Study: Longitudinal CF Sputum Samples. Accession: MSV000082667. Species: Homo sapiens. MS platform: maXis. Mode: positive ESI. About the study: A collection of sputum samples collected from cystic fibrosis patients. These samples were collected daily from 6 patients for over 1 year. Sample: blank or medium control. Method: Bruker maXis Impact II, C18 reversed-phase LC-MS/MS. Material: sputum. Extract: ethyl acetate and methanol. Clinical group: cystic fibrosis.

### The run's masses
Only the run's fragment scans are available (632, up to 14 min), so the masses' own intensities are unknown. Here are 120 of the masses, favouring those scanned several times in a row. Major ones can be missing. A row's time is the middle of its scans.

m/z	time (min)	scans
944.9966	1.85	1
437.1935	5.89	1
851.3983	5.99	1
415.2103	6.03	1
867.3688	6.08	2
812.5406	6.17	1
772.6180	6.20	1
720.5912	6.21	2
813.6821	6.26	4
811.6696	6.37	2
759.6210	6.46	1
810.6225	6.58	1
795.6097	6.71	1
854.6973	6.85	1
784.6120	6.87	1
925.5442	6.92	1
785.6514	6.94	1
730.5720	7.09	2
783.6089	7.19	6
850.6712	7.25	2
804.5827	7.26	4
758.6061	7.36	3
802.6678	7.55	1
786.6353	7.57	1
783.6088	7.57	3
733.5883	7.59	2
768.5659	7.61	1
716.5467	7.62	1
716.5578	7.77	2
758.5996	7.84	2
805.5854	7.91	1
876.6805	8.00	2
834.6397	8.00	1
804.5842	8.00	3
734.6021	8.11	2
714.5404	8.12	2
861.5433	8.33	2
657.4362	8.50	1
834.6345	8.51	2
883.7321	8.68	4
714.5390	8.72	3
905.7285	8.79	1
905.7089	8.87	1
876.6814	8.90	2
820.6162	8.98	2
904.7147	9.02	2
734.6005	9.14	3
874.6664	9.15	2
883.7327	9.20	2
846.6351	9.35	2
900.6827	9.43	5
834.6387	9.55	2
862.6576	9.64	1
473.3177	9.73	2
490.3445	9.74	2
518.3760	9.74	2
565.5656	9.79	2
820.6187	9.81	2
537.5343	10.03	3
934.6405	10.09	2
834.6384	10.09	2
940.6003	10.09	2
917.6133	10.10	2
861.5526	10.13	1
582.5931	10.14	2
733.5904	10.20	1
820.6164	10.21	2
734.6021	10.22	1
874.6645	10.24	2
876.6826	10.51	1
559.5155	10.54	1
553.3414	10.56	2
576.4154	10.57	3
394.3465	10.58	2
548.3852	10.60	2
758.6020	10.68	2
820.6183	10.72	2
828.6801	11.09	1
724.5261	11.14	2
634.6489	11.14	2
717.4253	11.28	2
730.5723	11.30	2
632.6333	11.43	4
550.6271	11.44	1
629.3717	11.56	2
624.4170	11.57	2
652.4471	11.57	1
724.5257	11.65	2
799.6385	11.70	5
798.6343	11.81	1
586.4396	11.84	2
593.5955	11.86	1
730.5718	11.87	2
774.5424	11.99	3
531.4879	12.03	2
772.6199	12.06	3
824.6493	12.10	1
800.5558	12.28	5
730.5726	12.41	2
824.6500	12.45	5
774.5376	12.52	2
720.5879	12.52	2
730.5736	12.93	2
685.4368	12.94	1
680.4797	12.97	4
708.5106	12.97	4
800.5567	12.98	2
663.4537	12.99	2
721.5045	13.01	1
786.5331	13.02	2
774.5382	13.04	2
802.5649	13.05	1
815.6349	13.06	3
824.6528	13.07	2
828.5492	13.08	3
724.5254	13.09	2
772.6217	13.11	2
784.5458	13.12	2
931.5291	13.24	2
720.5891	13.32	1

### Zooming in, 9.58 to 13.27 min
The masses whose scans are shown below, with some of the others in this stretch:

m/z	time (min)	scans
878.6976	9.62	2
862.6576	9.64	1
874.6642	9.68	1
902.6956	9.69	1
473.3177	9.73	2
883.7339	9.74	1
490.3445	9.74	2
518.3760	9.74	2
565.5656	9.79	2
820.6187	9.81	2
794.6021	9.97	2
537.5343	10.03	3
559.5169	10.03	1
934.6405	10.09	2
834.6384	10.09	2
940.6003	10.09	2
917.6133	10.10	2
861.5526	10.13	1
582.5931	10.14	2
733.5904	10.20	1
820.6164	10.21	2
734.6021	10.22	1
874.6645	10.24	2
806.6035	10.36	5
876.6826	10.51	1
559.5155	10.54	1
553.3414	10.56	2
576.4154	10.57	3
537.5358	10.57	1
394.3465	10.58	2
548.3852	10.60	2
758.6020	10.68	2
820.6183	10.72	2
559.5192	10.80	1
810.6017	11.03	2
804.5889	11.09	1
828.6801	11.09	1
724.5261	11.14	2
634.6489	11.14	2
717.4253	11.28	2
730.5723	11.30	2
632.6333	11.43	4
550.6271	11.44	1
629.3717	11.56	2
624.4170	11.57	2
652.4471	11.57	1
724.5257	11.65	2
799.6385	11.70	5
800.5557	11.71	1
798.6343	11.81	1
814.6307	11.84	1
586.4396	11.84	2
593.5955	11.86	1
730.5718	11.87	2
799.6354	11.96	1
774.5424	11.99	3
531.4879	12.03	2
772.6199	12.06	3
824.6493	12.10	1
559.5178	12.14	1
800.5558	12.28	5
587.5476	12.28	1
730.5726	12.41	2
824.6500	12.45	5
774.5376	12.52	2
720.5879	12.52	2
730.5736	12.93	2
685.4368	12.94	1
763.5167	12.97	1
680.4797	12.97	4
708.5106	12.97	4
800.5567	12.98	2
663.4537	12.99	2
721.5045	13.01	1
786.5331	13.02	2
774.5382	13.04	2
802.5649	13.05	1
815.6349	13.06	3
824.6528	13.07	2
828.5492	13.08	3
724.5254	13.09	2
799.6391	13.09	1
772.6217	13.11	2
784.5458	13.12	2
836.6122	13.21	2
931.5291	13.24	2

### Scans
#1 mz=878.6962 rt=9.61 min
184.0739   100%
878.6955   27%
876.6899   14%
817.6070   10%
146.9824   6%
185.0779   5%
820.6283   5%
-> Ion C52H97NO7P+, likely [M+H]+ of C52H96NO7P; structure open.
Annotated peaks: 146.9824 = C4H4O4P+

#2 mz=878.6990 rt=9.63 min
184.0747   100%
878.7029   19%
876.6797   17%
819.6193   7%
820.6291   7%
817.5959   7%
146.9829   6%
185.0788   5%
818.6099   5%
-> Ion C52H97NO7P+, likely [M+H]+ of C52H96NO7P; structure open.
Annotated peaks: 878.7029 = C52H97NO7P+ precursor; 819.6193 = C49H88O7P+ (loss of C3H9N); 146.9829 = C4H4O4P+

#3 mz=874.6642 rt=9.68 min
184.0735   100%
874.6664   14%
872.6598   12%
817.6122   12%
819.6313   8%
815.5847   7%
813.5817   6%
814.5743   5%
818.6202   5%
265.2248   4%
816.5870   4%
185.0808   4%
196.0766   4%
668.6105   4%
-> A weak lead: PC O-44:7, C52H92NO7P, [M+H]+.
Annotated peaks: 819.6313 = C49H88O7P+ (loss of C3H5N); 817.6122 = C49H86O7P+ (loss of C3H7N); 816.5870 = C48H83NO7P+ (loss of C4H10); 668.6105 = C41H83NO3P+; 196.0766 = C13H10NO+; 185.0808 = C9H13O4+

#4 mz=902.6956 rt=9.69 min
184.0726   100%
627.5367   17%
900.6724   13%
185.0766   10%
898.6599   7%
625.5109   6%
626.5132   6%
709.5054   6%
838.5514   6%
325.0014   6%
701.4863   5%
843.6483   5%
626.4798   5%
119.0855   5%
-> A weak lead: PC O-46:7, C54H96NO7P, [M+H]+. A better scan would help confirm this.
Annotated peaks: 701.4863 = C42H70O6P+; 627.5367 = C41H71O4+; 119.0855 = C9H11+

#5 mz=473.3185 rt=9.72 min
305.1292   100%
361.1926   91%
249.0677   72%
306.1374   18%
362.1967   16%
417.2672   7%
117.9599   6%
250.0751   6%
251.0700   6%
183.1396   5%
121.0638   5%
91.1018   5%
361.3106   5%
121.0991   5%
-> Ion C29H46O3P+, likely [M+H]+ of C29H45O3P; structure open. Class: Benzene and substituted derivatives.
Annotated peaks: 361.1926 = C21H30O3P+; 305.1292 = C17H22O3P+
Structure candidates for C29H45O3P [M+H]+, most likely first: CC(C)(C)c1ccc(OP(C)(=O)Oc2ccc(C(C)(C)C)cc2C(C)(C)C)c(C(C)(C)C)c1 (0.25); bis(2,4-ditert-butylphenyl) methyl phosphite, COP(Oc1ccc(C(C)(C)C)cc1C(C)(C)C)Oc1ccc(C(C)(C)C)cc1C(C)(C)C (0.14); Cc1cc(C(C)(C)C)c(OP(O)Oc2ccc(C(C)(C)C)cc2C(C)(C)C)c(C(C)(C)C)c1 (0.11); none of these (0.50)

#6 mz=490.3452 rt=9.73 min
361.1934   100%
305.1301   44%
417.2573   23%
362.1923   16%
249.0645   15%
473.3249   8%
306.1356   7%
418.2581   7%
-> Elutes with scan 5, and together they fit one molecule, C29H45O3P, as [M+H]+ there and [M+NH4]+ here. So this ion is probably C29H49NO3P+.
Annotated peaks: 417.2573 = C25H38O3P+ (loss of C4H11N); 361.1934 = C21H30O3P+; 305.1301 = C17H22O3P+; 249.0645 = C13H14O3P+
Structure candidates for C29H45O3P [M+NH4]+, most likely first: CC(C)(C)c1ccc(OP(C)(=O)Oc2ccc(C(C)(C)C)cc2C(C)(C)C)c(C(C)(C)C)c1 (0.24); bis(2,4-ditert-butylphenyl) methyl phosphite, COP(Oc1ccc(C(C)(C)C)cc1C(C)(C)C)Oc1ccc(C(C)(C)C)cc1C(C)(C)C (0.07); none of these (0.69)

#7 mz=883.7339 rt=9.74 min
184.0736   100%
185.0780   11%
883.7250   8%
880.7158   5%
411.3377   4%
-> A weak lead: PC O-44:3, C52H100NO7P, [M+H]+. What was isolated is the M+1 isotope of that ion.

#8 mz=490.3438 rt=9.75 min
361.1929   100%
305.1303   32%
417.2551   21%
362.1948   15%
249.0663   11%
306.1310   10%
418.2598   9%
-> Comes out with scan 5, and together they fit one molecule, C29H45O3P, as [M+H]+ there and [M+NH4]+ here. That would make the ion C29H49NO3P+.
Annotated peaks: 417.2551 = C25H38O3P+ (loss of C4H11N); 361.1929 = C21H30O3P+; 305.1303 = C17H22O3P+; 249.0663 = C13H14O3P+
Structure candidates for C29H45O3P [M+NH4]+, most likely first: bis(2,4-ditert-butylphenyl) methyl phosphite, COP(Oc1ccc(C(C)(C)C)cc1C(C)(C)C)Oc1ccc(C(C)(C)C)cc1C(C)(C)C (0.29); CC(C)(C)c1ccc(OP(C)(=O)Oc2ccc(C(C)(C)C)cc2C(C)(C)C)c(C(C)(C)C)c1 (0.08); none of these (0.63)

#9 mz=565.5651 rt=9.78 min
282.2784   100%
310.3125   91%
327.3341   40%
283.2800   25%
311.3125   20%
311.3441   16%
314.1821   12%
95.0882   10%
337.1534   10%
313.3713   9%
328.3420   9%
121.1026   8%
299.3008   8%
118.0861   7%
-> Best ion formula, uncertain: C36H73N2O2+.
Annotated peaks: 327.3341 = C20H43N2O+; 311.3441 = C20H43N2+; 310.3125 = C20H40NO+; 282.2784 = C18H36NO+; 118.0861 = C5H12NO2+
Structure candidates for C36H72N2O2 [M+H]+, most likely first: N-[4-(hexadecanoylamino)butyl]hexadecanamide, CCCCCCCCCCCCCCCC(=O)NCCCCNC(=O)CCCCCCCCCCCCCCC (0.20); N-[2-(hexadecanoylamino)ethyl]octadecanamide, CCCCCCCCCCCCCCCCCC(=O)NCCNC(=O)CCCCCCCCCCCCCCC (0.16); none of these (0.64)

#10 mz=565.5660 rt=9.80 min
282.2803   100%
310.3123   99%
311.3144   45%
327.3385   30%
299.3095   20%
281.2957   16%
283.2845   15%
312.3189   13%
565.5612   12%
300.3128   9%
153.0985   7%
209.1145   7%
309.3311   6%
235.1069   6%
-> Tentatively N-[2-(hexadecanoylamino)ethyl]octadecanamide, CCCCCCCCCCCCCCCCCC(=O)NCCNC(=O)CCCCCCCCCCCCCCC or a related isomer (C36H72N2O2, [M+H]+).
Annotated peaks: 565.5612 = C36H73N2O2+ precursor; 327.3385 = C20H43N2O+; 310.3123 = C20H40NO+; 282.2803 = C18H36NO+; 281.2957 = C18H37N2+

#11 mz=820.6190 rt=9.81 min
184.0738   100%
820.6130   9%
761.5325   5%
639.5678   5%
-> Probably PC O-40:6, C48H86NO7P, as [M+H]+. A better scan would help confirm this.
Annotated peaks: 820.6130 = C48H87NO7P+ precursor; 639.5678 = C43H75O3+

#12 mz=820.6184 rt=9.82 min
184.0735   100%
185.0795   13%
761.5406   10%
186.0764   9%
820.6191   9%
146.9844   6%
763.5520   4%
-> Probably PC O-40:6, C48H86NO7P, as [M+H]+.
Annotated peaks: 820.6191 = C48H87NO7P+ precursor; 761.5406 = C45H78O7P+ (loss of C3H9N); 186.0764 = C8H12NO4+; 146.9844 = C4H4O4P+

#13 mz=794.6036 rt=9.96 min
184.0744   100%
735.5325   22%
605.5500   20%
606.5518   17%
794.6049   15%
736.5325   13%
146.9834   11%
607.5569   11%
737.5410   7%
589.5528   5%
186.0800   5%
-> A weak lead: PC O-38:5, C46H84NO7P, [M+H]+. A better scan would help confirm this.
Annotated peaks: 794.6049 = C46H85NO7P+ precursor; 737.5410 = C43H78O7P+ (loss of C3H7N); 736.5325 = C42H75NO7P+ (loss of C4H10); 735.5325 = C43H76O7P+ (loss of C3H9N); 606.5518 = C35H77NO4P+; 605.5500 = C39H73O4+; 589.5528 = C39H73O3+; 146.9834 = C4H4O4P+

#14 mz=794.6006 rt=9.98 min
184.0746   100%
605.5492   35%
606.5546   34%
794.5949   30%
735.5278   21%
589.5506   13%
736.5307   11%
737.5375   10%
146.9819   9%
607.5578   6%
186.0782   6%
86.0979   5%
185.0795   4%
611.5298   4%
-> Best ion formula, uncertain: C44H86NNaO7P+. Class: Glycerophospholipids.
Annotated peaks: 794.5949 = C44H86NNaO7P+ precursor; 737.5375 = C41H79NaO7P+ (loss of C3H7N); 735.5278 = C41H77NaO7P+ (loss of C3H9N); 146.9819 = C2H5NaO4P+

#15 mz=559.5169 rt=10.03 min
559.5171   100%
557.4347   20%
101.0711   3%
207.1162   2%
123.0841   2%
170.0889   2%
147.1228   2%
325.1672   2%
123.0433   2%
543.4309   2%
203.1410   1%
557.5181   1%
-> Best ion formula, uncertain: C34H68N2NaO2+. This ion alone may not settle the call.

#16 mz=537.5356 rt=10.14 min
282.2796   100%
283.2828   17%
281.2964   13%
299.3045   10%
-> Tentatively N-[2-(hexadecanoylamino)ethyl]hexadecanamide, CCCCCCCCCCCCCCCC(=O)NCCNC(=O)CCCCCCCCCCCCCCC or a related isomer (C34H68N2O2, [M+H]+). Class: Fatty Acyls.
Annotated peaks: 299.3045 = C18H39N2O+; 282.2796 = C18H36NO+; 281.2964 = C18H37N2+

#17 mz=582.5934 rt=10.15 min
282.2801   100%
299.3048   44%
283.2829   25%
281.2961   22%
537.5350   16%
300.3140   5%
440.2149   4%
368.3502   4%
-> Tentatively N-[2-(hexadecanoylamino)ethyl]octadecanamide, CCCCCCCCCCCCCCCCCC(=O)NCCNC(=O)CCCCCCCCCCCCCCC or a related isomer (C36H72N2O2, [M+NH4]+).
Annotated peaks: 537.5350 = C34H69N2O2+ (loss of C2H7N); 368.3502 = C23H46NO2+; 299.3048 = C18H39N2O+; 282.2801 = C18H36NO+; 281.2961 = C18H37N2+

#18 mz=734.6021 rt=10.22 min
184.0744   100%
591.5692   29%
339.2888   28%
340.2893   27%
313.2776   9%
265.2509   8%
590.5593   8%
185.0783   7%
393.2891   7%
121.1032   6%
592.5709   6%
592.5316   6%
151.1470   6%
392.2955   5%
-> Level 3: PC O-33:0 | C41H84NO7P | [M+H]+.
Annotated peaks: 591.5692 = C39H75O3+; 590.5593 = C35H77NO3P+; 339.2888 = C21H39O3+; 265.2509 = C18H33O+; 151.1470 = C11H19+

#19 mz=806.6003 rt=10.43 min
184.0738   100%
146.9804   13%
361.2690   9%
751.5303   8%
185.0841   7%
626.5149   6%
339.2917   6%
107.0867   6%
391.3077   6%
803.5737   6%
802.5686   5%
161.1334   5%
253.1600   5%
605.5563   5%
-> Best ion formula, uncertain: C47H85NO7P+. A better scan would help confirm this.
Annotated peaks: 605.5563 = C36H78O4P+; 253.1600 = C18H21O+; 161.1334 = C12H17+; 107.0867 = C8H11+

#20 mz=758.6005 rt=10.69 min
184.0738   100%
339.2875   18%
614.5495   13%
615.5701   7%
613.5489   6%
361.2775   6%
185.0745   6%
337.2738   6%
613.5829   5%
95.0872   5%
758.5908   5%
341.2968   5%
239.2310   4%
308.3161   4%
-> Best ion formula, uncertain: C43H85NO7P+.
Annotated peaks: 615.5701 = C41H75O3+; 614.5495 = C40H72NO3+; 339.2875 = C21H39O3+; 337.2738 = C21H37O3+

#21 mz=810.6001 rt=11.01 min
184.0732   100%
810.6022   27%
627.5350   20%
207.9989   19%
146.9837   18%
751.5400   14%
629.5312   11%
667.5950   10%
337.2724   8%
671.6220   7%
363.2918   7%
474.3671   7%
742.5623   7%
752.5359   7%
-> Ion C46H85NO8P+, likely [M+H]+ of C46H84NO8P; structure open. Class: Glycerophospholipids.
Annotated peaks: 810.6022 = C46H85NO8P+ precursor; 627.5350 = C41H71O4+; 474.3671 = C26H53NO4P+; 337.2724 = C21H37O3+; 207.9989 = C5H7NO6P+; 146.9837 = C4H4O4P+

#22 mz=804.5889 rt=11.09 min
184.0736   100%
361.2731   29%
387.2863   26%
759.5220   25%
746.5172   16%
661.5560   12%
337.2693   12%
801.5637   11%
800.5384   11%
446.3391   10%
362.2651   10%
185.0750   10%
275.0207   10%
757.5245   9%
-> Best ion formula, uncertain: C45H84NNaO7P+. This ion alone may not settle the call.
Annotated peaks: 759.5220 = C43H77NaO7P+ (loss of C2H7N); 337.2693 = C19H38NaO3+

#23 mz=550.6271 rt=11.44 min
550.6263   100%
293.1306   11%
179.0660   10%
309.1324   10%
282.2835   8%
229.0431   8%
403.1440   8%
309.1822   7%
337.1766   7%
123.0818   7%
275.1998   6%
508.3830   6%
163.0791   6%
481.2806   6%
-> Best ion formula, uncertain: C38H80N+.

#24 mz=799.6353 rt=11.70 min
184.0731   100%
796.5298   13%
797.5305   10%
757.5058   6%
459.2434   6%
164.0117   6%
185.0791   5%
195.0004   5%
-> A weak lead: PC O-38:3, C46H88NO7P, [M+H]+. What was isolated is the M+1 isotope of that ion.

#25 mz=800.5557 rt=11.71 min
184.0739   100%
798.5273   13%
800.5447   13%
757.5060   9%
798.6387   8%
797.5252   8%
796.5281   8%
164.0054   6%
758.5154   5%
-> A weak lead: PC 34:0, C42H84NO8P, [M+K]+. This ion alone may not settle the call.
Annotated peaks: 757.5060 = C40H79KO8P+ (loss of C2H5N)

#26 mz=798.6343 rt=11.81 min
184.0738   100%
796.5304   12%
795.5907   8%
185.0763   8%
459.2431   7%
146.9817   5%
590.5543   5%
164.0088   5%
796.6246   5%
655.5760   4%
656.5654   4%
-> Probably PC O-38:3, C46H88NO7P, as [M+H]+.
Annotated peaks: 655.5760 = C40H80O4P+; 164.0088 = C4H7NO4P+

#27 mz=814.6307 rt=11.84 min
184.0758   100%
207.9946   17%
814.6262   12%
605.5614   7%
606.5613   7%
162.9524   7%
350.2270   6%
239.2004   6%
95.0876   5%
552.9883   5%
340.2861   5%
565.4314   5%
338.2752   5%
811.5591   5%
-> Ion C46H89NO8P+, likely [M+H]+ of C46H88NO8P; structure open. Class: Glycerophospholipids.
Annotated peaks: 814.6262 = C46H89NO8P+ precursor; 606.5613 = C35H77NO4P+; 340.2861 = C20H38NO3+; 239.2004 = C15H27O2+

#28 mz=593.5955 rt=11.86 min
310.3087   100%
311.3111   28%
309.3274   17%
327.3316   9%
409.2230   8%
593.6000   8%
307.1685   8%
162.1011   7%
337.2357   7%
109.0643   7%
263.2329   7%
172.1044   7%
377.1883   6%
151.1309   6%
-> Tentatively CCCCCCCCCCCCCCCCCC(=O)NCCNC(=O)CCCCCCCCCCCCCCCCC or a related isomer (C38H76N2O2, [M+H]+). A better scan would help confirm this.
Annotated peaks: 593.6000 = C38H77N2O2+ precursor; 310.3087 = C20H40NO+; 309.3274 = C20H41N2+; 109.0643 = C7H9O+

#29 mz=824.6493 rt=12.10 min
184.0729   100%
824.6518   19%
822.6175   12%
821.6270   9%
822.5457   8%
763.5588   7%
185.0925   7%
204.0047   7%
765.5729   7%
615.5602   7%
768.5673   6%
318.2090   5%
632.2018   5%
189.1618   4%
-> A weak lead: PC O-40:4, C48H90NO7P, [M+H]+.
Annotated peaks: 824.6518 = C48H91NO7P+ precursor; 765.5729 = C45H82O7P+ (loss of C3H9N); 204.0047 = C6H7NO5P+; 189.1618 = C14H21+; 185.0925 = C6H18O4P+

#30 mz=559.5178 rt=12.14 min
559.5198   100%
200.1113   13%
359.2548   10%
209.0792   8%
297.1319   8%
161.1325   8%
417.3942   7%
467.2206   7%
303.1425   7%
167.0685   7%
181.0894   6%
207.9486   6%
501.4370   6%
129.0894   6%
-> The ion is C34H68N2NaO2+. This ion alone may not settle the call.

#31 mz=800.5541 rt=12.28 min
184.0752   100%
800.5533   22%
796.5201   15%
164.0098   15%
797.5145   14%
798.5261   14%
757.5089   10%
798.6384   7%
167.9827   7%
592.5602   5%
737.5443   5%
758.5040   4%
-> Best ion formula, uncertain: C45H80NNaO7P+. This ion alone may not settle the call.
Annotated peaks: 800.5533 = C45H80NNaO7P+ precursor; 758.5040 = C42H74NNaO7P+ (loss of C3H6); 757.5089 = C43H75NaO7P+ (loss of C2H5N)

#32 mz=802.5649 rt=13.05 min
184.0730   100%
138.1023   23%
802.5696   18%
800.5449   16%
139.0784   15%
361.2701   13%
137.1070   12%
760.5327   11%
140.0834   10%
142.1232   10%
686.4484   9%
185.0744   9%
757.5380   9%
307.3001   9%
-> Best ion formula, uncertain: C47H81NO7P+.
Annotated peaks: 802.5696 = C47H81NO7P+ precursor; 760.5327 = C44H75NO7P+ (loss of C3H6); 686.4484 = C40H65NO6P+; 361.2701 = C23H37O3+; 307.3001 = C21H39O+; 142.1232 = C8H16NO+

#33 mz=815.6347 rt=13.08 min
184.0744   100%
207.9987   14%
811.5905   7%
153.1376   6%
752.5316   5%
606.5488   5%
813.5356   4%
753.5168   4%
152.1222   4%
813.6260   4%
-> A weak lead: PC 38:2, C46H88NO8P, [M+H]+. What was isolated is the M+1 isotope of that ion.

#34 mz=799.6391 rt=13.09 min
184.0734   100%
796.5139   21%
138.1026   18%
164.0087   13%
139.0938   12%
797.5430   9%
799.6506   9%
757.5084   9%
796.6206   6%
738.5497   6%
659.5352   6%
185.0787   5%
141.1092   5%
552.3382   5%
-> Probably PC O-38:3, C46H88NO7P, as [M+H]+. What was isolated is the M+1 isotope of that ion.

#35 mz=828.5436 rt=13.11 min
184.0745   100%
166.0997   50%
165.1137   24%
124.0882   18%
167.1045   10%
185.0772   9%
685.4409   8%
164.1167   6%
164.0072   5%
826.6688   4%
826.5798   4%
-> Best ion formula, uncertain: C48H79NO8P+. A better scan would help confirm this.

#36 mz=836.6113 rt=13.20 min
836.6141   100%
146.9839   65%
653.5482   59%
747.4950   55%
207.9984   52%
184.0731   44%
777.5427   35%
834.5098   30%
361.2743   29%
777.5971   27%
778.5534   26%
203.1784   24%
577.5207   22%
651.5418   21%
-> A weak lead: PC 40:5, C48H86NO8P, [M+H]+.
Annotated peaks: 836.6141 = C48H87NO8P+ precursor; 777.5427 = C45H78O8P+ (loss of C3H9N); 577.5207 = C37H69O4+; 361.2743 = C23H37O3+; 207.9984 = C5H7NO6P+; 203.1784 = C15H23+; 146.9839 = C4H4O4P+

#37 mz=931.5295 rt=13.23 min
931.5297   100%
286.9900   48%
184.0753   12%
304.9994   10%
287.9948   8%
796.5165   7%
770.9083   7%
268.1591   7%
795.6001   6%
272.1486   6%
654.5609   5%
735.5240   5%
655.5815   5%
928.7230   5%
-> A weak lead: PI 40:7, C49H81O13P, [M+Na]+.

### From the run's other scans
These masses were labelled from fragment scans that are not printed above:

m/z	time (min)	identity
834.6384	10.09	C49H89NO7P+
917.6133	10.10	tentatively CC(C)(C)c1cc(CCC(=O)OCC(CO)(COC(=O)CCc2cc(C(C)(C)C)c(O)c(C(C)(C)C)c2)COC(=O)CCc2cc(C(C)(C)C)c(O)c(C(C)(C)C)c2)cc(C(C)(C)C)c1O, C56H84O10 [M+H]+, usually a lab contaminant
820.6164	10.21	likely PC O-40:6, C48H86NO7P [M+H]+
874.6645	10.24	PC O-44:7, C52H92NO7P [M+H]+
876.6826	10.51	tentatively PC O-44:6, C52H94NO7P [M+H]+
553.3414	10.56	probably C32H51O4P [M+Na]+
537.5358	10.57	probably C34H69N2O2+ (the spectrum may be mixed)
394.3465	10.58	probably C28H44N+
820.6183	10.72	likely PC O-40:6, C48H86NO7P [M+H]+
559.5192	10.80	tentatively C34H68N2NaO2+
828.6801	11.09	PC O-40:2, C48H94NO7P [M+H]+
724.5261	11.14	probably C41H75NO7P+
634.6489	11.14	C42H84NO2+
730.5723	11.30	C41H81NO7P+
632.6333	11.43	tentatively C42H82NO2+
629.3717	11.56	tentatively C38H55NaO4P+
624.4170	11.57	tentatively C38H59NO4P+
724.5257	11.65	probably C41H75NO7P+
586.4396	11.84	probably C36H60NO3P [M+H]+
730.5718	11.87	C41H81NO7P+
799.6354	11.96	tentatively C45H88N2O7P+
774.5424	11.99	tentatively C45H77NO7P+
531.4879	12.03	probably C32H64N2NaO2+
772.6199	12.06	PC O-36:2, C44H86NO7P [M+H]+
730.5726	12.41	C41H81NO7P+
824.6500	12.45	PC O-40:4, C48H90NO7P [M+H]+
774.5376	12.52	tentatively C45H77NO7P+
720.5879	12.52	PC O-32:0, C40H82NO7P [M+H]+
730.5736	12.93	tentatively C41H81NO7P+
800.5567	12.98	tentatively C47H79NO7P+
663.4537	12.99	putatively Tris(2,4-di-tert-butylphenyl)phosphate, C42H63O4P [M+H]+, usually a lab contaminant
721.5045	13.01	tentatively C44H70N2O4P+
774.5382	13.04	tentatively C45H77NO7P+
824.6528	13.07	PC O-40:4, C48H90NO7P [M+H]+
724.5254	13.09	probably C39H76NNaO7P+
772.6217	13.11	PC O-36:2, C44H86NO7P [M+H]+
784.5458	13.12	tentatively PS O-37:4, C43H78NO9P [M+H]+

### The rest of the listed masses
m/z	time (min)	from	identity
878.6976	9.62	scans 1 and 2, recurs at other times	probably C52H96NO7P [M+H]+ (perhaps background, or a peak's tail)
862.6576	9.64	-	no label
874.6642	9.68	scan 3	tentatively PC O-44:7, C52H92NO7P [M+H]+
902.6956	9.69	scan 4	tentatively PC O-46:7, C54H96NO7P [M+H]+
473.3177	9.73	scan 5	probably C29H45O3P [M+H]+
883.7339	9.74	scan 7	perhaps an isotope peak of C52H101NO7P+
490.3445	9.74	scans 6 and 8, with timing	probably [M+NH4]+ of the molecule that gives 473.3177 (C29H45O3P)
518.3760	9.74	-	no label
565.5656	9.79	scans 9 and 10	tentatively N-[2-(hexadecanoylamino)ethyl]octadecanamide or an isomer, C36H72N2O2 [M+H]+, usually a lab contaminant
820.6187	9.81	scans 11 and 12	likely PC O-40:6, C48H86NO7P [M+H]+
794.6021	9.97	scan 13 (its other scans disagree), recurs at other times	tentatively PC O-38:5, C46H84NO7P [M+H]+ (perhaps background, or a peak's tail)
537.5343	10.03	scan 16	tentatively N-[2-(hexadecanoylamino)ethyl]hexadecanamide or an isomer, C34H68N2O2 [M+H]+, usually a lab contaminant
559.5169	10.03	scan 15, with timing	probably [M+Na]+ of the molecule that gives 537.5343 (tentatively N-[2-(hexadecanoylamino)ethyl]hexadecanamide or an isomer), usually a lab contaminant
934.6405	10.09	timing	probably [M+NH4]+ of the molecule that gives 917.6133 (C56H84O10), usually a lab contaminant
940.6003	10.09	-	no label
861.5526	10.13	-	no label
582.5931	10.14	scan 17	tentatively N-[2-(hexadecanoylamino)ethyl]octadecanamide or an isomer, C36H72N2O2 [M+NH4]+, usually a lab contaminant
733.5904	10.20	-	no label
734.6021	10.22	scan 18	PC O-33:0, C41H84NO7P [M+H]+
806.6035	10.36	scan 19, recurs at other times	tentatively C47H85NO7P+ (perhaps background, or a peak's tail)
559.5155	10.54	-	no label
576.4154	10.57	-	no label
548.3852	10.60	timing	probably [M+NH4]+ of the molecule that gives 553.3414 (C32H51O4P)
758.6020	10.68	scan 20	tentatively C43H85NO7P+
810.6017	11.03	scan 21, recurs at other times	probably C46H84NO8P [M+H]+ (perhaps background, or a peak's tail)
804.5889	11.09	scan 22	tentatively C45H84NNaO7P+
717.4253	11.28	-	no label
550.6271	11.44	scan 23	tentatively C38H80N+
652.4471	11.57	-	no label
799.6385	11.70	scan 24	perhaps an isotope peak of C46H89NO7P+
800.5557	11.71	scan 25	tentatively PC 34:0, C42H84NO8P [M+K]+
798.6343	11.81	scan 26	likely PC O-38:3, C46H88NO7P [M+H]+
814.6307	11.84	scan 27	probably C46H88NO8P [M+H]+
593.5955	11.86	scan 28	tentatively CCCCCCCCCCCCCCCCCC(=O)NCCNC(=O)CCCCCCCCCCCCCCCCC or an isomer, C38H76N2O2 [M+H]+, usually a lab contaminant
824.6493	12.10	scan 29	tentatively PC O-40:4, C48H90NO7P [M+H]+
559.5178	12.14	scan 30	probably C34H68N2NaO2+
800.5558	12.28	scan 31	tentatively C45H80NNaO7P+
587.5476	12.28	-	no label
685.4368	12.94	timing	probably [M+Na]+ of the molecule that gives 663.4537 (putatively Tris(2,4-di-tert-butylphenyl)phosphate), usually a lab contaminant
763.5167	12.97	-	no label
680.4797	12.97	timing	probably [M+NH4]+ of the molecule that gives 663.4537 (putatively Tris(2,4-di-tert-butylphenyl)phosphate), usually a lab contaminant
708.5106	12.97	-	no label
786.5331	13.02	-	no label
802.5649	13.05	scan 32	tentatively C47H81NO7P+
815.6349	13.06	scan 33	perhaps an isotope peak of C46H89NO8P+
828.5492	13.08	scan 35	tentatively C48H79NO8P+
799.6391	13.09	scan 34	perhaps an isotope peak of C46H89NO7P+
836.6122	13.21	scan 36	tentatively PC 40:5, C48H86NO8P [M+H]+
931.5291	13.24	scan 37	tentatively PI 40:7, C49H81O13P [M+Na]+

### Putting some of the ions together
- At 9.73 min, 2 masses probably come from one molecule, C29H45O3P: 473.3177 [M+H]+ and 490.3445 [M+NH4]+.
- At 10.03 min, 2 masses probably come from one molecule, tentatively N-[2-(hexadecanoylamino)ethyl]hexadecanamide or an isomer (C34H68N2O2), usually a lab contaminant: 537.5343 [M+H]+ and 559.5169 [M+Na]+.
- At 10.10 min, 2 masses probably come from one molecule, tentatively CC(C)(C)c1cc(CCC(=O)OCC(CO)(COC(=O)CCc2cc(C(C)(C)C)c(O)c(C(C)(C)C)c2)COC(=O)CCc2cc(C(C)(C)C)c(O)c(C(C)(C)C)c2)cc(C(C)(C)C)c1O (C56H84O10), usually a lab contaminant: 917.6133 [M+H]+ and 934.6405 [M+NH4]+.
- At 10.56 min, 2 masses probably come from one molecule, C32H51O4P: 553.3414 [M+Na]+ and 548.3852 [M+NH4]+.
- At 12.99 min, 3 masses probably come from one molecule, putatively Tris(2,4-di-tert-butylphenyl)phosphate (C42H63O4P), usually a lab contaminant: 663.4537 [M+H]+, 685.4368 [M+Na]+ and 680.4797 [M+NH4]+.